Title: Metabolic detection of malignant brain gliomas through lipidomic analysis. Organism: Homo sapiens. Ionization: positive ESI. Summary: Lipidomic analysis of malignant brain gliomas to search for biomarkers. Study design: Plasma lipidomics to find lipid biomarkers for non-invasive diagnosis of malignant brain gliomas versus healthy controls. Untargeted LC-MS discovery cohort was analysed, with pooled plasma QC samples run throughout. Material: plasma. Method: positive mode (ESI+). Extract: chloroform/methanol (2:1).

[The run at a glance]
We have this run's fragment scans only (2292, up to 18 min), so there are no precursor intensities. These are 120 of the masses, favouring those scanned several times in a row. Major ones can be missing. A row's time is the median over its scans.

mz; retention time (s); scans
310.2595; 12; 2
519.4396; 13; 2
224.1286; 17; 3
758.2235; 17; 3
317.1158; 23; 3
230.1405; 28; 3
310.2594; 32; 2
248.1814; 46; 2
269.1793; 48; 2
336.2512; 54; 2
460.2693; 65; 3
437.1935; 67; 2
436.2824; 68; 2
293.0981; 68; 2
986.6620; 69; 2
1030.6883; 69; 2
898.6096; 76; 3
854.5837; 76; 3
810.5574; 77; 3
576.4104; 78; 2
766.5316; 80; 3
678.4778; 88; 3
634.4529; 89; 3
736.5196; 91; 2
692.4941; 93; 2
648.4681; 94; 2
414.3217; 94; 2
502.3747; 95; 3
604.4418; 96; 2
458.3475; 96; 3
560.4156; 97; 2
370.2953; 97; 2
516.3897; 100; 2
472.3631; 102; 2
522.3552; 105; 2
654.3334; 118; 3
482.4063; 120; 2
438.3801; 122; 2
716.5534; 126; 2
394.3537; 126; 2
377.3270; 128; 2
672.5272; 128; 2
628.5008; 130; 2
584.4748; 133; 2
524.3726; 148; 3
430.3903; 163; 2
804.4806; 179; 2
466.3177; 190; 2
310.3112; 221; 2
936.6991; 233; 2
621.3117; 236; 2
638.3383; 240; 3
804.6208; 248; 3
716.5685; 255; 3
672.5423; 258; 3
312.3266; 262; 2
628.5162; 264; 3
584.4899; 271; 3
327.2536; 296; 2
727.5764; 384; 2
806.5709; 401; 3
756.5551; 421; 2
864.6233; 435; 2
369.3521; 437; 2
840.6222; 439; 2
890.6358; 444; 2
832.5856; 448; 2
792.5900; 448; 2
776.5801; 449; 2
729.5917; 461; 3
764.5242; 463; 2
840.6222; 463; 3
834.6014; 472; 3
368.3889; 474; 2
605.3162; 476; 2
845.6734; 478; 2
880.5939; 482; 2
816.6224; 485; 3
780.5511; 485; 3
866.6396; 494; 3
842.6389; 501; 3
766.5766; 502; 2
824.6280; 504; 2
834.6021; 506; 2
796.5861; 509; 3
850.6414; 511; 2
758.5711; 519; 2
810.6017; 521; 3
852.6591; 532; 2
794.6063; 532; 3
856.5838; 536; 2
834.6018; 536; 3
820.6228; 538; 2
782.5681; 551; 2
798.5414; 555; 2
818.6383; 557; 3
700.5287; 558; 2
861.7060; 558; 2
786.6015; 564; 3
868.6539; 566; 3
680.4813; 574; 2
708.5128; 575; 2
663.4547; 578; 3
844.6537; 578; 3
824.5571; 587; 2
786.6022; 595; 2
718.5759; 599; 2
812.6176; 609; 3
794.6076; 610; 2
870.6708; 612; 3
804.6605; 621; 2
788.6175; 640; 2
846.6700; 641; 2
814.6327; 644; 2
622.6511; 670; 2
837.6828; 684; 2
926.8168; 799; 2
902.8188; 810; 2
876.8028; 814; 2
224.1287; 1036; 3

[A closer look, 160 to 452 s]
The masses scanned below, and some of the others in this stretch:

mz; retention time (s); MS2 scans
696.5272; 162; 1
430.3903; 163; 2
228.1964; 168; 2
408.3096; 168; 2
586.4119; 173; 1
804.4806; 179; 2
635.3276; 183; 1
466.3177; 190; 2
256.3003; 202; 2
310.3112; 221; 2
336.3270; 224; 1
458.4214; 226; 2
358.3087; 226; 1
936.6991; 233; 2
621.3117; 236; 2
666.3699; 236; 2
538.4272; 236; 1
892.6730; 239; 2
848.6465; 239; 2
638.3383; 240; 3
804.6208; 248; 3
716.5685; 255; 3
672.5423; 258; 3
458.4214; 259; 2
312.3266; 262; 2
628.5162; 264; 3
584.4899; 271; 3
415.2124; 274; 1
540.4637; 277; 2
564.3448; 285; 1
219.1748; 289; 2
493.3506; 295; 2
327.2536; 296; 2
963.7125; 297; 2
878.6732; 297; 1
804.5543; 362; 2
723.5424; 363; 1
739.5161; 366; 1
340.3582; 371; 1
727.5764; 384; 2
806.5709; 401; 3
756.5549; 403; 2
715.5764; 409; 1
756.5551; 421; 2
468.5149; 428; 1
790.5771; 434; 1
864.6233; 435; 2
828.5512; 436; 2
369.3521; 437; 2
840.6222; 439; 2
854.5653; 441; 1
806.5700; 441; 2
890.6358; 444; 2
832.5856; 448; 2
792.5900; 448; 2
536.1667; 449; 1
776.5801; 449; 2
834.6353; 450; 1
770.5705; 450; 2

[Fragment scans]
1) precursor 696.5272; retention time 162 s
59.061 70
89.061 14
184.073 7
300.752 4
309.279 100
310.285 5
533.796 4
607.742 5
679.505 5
[M+NH4]+ of C36H70O11; a weak lead is CCCCCCCCC=CCCCCCCCC(=O)OCCOCCOCCOCCOCCOCCOCCOCCOCCO or something close to it. Estimated probability 0.56. Class: Fatty Acyls.
Assigned peaks:
- m/z 89.061 C4H9O2+
- m/z 309.279 C20H37O2+
- m/z 679.505 C36H71O11+ (loss of NH3)

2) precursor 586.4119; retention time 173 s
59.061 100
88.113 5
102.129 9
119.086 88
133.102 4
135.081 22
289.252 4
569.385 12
Low-mass fragments fit 119.086 C9H11+, 102.129 C6H16N+, 59.061 C2H7N2+.

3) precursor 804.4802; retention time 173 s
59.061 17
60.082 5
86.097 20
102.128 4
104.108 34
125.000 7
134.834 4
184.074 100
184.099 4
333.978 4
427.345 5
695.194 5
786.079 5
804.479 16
Low-mass fragments fit 104.108 C5H14NO+, 86.097 C5H12N+, 59.061 C2H7N2+.

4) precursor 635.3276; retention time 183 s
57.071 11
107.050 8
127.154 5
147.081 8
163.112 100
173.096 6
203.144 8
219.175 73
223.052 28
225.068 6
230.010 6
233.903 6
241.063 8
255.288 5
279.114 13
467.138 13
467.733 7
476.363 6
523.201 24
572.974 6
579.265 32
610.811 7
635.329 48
Low-mass fragments fit 107.050 C7H7O+, 57.071 C4H9+.

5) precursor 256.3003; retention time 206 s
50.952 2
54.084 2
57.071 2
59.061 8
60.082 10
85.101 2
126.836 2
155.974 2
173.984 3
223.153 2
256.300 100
Ion formula probably C17H38N+. A better scan would help confirm this.

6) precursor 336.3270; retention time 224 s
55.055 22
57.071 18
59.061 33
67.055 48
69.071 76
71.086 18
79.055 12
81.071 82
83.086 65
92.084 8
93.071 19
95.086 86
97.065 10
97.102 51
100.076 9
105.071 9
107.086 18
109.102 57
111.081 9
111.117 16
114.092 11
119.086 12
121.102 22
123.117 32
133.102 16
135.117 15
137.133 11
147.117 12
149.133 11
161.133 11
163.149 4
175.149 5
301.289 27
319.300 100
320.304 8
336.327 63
Tentatively the lipid FA 22:2 amide (C22H41NO, [M+H]+). Estimated probability 0.92.
Assigned peaks:
- m/z 55.055 C4H7+
- m/z 57.071 C4H9+
- m/z 67.055 C5H7+
- m/z 69.071 C5H9+
- m/z 71.086 C5H11+
- m/z 79.055 C6H7+
- m/z 81.071 C6H9+
- m/z 83.086 C6H11+
- m/z 93.071 C7H9+
- m/z 95.086 C7H11+
- m/z 97.065 C6H9O+
- m/z 97.102 C7H13+
- m/z 100.076 C5H10NO+
- m/z 105.071 C8H9+
- m/z 107.086 C8H11+
- m/z 109.102 C8H13+
- m/z 111.081 C7H11O+
- m/z 111.117 C8H15+
- m/z 114.092 C6H12NO+
- m/z 119.086 C9H11+
- m/z 121.102 C9H13+
- m/z 123.117 C9H15+
- m/z 133.102 C10H13+
- m/z 135.117 C10H15+
- m/z 137.133 C10H17+
- m/z 147.117 C11H15+
- m/z 149.133 C11H17+
- m/z 161.133 C12H17+
- m/z 163.149 C12H19+
- m/z 175.149 C13H19+
- m/z 319.300 C22H39O+ (loss of NH3)
- m/z 336.327 C22H42NO+ (precursor)

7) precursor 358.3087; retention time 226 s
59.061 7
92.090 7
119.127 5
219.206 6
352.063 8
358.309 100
Comes out with scan 6, and the two masses fit one molecule, C22H41NO, as [M+H]+ there and [M+Na]+ here. So this ion is probably C22H41NNaO+.

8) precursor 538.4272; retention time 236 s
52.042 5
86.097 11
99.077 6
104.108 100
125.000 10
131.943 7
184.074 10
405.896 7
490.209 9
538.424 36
C28H61NO6P+; most likely C28H60NO6P as [M+H]+. No structure assigned. Estimated probability 0.85.
Assigned peaks:
- m/z 86.097 C5H12N+
- m/z 104.108 C5H14NO+
- m/z 125.000 C2H6O4P+
- m/z 184.074 C5H15NO4P+
- m/z 538.424 C28H61NO6P+ (precursor)

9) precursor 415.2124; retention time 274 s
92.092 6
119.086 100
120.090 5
Ion formula probably C24H31O6+. A better scan would help confirm this. Estimated probability 0.80.
Chance of each structure for C24H32O7 [M+H-H2O]+:
- Schizandrin, COc1cc2c(c(OC)c1OC)-c1c(cc(OC)c(OC)c1OC)CC(C)(O)C(C)C2: 0.24
- not listed: 0.76
Assigned peaks:
- m/z 119.086 C9H11+

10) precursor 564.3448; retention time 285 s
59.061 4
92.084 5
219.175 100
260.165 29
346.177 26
Ranked ion formulas (unconfirmed): C33H46N3O5+, score 0.23.

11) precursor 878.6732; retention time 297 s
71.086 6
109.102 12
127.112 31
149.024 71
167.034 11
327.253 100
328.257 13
Low-mass fragments fit 109.102 C8H13+, 71.086 C5H11+.

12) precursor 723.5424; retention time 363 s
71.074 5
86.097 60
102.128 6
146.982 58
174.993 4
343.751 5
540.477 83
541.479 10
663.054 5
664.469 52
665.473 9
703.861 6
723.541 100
[M+Na]+ of SM 34:2;O2, C39H77N2O6P. Estimated probability 0.96.
Assigned peaks:
- m/z 86.097 C5H12N+
- m/z 102.128 C6H16N+
- m/z 146.982 C2H5NaO4P+
- m/z 540.477 C34H63NNaO2+
- m/z 723.541 C39H77N2NaO6P+ (precursor)

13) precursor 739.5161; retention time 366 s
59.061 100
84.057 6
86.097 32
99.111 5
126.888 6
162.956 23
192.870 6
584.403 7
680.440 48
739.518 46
Comes out with scan 12, and the two masses fit one molecule, C39H77N2O6P, as [M+Na]+ there and [M+K]+ here. Without that clue: Low-mass fragments fit 86.097 C5H12N+, 59.061 C2H7N2+.

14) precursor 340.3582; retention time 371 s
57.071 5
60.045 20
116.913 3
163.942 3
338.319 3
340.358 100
The ion is C22H46NO+. Estimated probability 0.96.
Chance of each structure for C22H45NO [M+H]+:
- N-icosan-2-ylacetamide, CCCCCCCCCCCCCCCCCCC(C)NC(C)=O: 0.12
- N-icosylacetamide, CCCCCCCCCCCCCCCCCCCCNC(C)=O: 0.08
- Docosanamide, CCCCCCCCCCCCCCCCCCCCCC(N)=O: 0.04
- not listed: 0.76
Assigned peaks:
- m/z 57.071 C4H9+
- m/z 60.045 C2H6NO+
- m/z 340.358 C22H46NO+ (precursor)

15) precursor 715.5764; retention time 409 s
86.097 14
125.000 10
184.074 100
Fragments are those of a sphingomyelin. Mass fits SM 35:2;O2, C40H79N2O6P, as [M+H]+.
Assigned peaks:
- m/z 86.097 C5H12N+
- m/z 125.000 C2H6O4P+
- m/z 184.074 C5H15NO4P+

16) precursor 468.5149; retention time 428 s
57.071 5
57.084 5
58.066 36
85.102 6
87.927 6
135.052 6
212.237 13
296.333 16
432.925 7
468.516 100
The ion is C31H66NO+. Estimated probability 0.95.
Chance of each structure for C31H65NO [M+H]+:
- N-hexadecyl-N-pentadecylhydroxylamine, CCCCCCCCCCCCCCCCN(O)CCCCCCCCCCCCCCC: 0.09
- N-(2-undecoxyethyl)octadecan-1-amine, CCCCCCCCCCCCCCCCCCNCCOCCCCCCCCCCC: 0.06
- not listed: 0.85
Assigned peaks:
- m/z 57.071 C4H9+
- m/z 58.066 C3H8N+
- m/z 85.102 C6H13+
- m/z 296.333 C20H42N+
- m/z 468.516 C31H66NO+ (precursor)

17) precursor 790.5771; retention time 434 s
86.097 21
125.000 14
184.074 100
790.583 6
[M+H]+ of PC O-38:7, C46H80NO7P. Estimated probability 0.94.
Assigned peaks:
- m/z 86.097 C5H12N+
- m/z 125.000 C2H6O4P+
- m/z 184.074 C5H15NO4P+
- m/z 790.583 C46H81NO7P+ (precursor)

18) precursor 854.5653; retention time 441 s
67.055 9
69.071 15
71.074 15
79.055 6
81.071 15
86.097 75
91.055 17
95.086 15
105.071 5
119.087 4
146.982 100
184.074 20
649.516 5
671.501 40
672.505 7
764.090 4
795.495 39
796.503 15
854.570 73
C48H82NNaO8P+; most likely C48H82NO8P as [M+Na]+. No structure assigned. Estimated probability 0.91.
Assigned peaks:
- m/z 67.055 C5H7+
- m/z 69.071 C5H9+
- m/z 79.055 C6H7+
- m/z 81.071 C6H9+
- m/z 86.097 C5H12N+
- m/z 91.055 C7H7+
- m/z 95.086 C7H11+
- m/z 105.071 C8H9+
- m/z 119.087 C9H11+
- m/z 146.982 C2H5NaO4P+
- m/z 795.495 C45H73NaO8P+ (loss of C3H9N)
- m/z 796.503 C45H74NaO8P+•
- m/z 854.570 C48H82NNaO8P+ (precursor)

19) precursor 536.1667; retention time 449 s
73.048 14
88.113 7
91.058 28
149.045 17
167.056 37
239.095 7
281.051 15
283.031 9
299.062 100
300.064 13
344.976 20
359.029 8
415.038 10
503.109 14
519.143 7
Low-mass fragments fit 149.045 C5H9O5+, 88.113 C5H14N+.

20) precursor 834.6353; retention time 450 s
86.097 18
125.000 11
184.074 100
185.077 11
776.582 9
The ion is C49H89NO7P+. Estimated probability 0.95.
Assigned peaks:
- m/z 86.097 C5H12N+
- m/z 125.000 C2H6O4P+
- m/z 184.074 C5H15NO4P+

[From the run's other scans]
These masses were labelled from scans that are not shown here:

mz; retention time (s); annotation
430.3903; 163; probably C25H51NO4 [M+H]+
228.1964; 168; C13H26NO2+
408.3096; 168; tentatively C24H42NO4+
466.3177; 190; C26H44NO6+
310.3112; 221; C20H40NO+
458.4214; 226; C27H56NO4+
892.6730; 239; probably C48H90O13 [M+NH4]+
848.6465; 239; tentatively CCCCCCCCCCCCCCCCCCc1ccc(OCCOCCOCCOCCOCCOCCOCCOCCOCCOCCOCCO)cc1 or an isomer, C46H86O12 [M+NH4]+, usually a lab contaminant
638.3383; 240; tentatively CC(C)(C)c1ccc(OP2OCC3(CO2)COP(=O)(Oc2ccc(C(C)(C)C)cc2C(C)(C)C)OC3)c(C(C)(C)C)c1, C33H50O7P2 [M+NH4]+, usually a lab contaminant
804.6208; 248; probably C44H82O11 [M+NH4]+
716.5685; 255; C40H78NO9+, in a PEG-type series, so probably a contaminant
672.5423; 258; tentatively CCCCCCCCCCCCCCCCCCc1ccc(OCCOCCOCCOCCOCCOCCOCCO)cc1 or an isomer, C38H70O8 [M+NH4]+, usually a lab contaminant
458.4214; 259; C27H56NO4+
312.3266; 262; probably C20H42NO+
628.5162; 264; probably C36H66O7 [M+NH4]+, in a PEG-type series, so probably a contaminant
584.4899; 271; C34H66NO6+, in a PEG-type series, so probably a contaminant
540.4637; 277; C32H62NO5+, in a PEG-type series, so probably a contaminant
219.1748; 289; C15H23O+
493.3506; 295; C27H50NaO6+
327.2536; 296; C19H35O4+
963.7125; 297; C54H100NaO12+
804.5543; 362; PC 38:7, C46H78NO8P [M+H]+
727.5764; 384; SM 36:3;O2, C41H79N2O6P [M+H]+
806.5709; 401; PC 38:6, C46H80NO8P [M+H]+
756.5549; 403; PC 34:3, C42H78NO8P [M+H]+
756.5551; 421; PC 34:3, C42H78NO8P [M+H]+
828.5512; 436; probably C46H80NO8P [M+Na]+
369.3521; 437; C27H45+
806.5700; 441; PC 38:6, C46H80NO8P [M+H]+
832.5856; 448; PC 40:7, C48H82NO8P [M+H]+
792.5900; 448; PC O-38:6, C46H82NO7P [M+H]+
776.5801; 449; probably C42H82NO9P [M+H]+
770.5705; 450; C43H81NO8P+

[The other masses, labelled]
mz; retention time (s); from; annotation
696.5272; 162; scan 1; tentatively CCCCCCCCC=CCCCCCCCC(=O)OCCOCCOCCOCCOCCOCCOCCOCCOCCO or an isomer, C36H70O11 [M+NH4]+, usually a lab contaminant
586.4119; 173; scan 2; no label
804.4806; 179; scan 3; no label
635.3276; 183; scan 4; no label
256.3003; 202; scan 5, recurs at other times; tentatively C17H38N+ (perhaps background, or a peak's tail)
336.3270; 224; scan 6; tentatively FA 22:2 amide, C22H41NO [M+H]+, usually a lab contaminant
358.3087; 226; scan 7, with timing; probably [M+Na]+ of the molecule that gives 336.3270 (tentatively FA 22:2 amide), usually a lab contaminant
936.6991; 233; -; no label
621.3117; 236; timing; probably [M+H]+ of the molecule that gives 638.3383 (C33H50O7P2), usually a lab contaminant
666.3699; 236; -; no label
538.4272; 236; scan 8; probably C28H60NO6P [M+H]+
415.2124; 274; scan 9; tentatively C24H31O6+
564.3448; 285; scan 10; no label
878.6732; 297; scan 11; no label
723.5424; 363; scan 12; SM 34:2;O2, C39H77N2O6P [M+Na]+
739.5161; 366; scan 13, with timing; probably [M+K]+ of the molecule that gives 723.5424 (SM 34:2;O2)
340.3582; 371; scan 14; C22H46NO+
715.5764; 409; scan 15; SM 35:2;O2, C40H79N2O6P [M+H]+
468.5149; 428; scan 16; C31H66NO+
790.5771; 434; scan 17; PC O-38:7, C46H80NO7P [M+H]+
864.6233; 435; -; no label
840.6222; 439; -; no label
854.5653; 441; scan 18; probably C48H82NO8P [M+Na]+
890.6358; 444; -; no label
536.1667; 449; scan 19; no label
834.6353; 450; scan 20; C49H89NO7P+

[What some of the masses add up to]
- At 224 s, 2 masses probably come from one molecule, tentatively FA 22:2 amide (C22H41NO), usually a lab contaminant: 336.3270 [M+H]+ and 358.3087 [M+Na]+.
- At 240 s, 2 masses probably come from one molecule, tentatively CC(C)(C)c1ccc(OP2OCC3(CO2)COP(=O)(Oc2ccc(C(C)(C)C)cc2C(C)(C)C)OC3)c(C(C)(C)C)c1 (C33H50O7P2), usually a lab contaminant: 638.3383 [M+NH4]+ and 621.3117 [M+H]+.
- At 363 s, 2 masses probably come from one molecule, SM 34:2;O2 (C39H77N2O6P): 723.5424 [M+Na]+ and 739.5161 [M+K]+.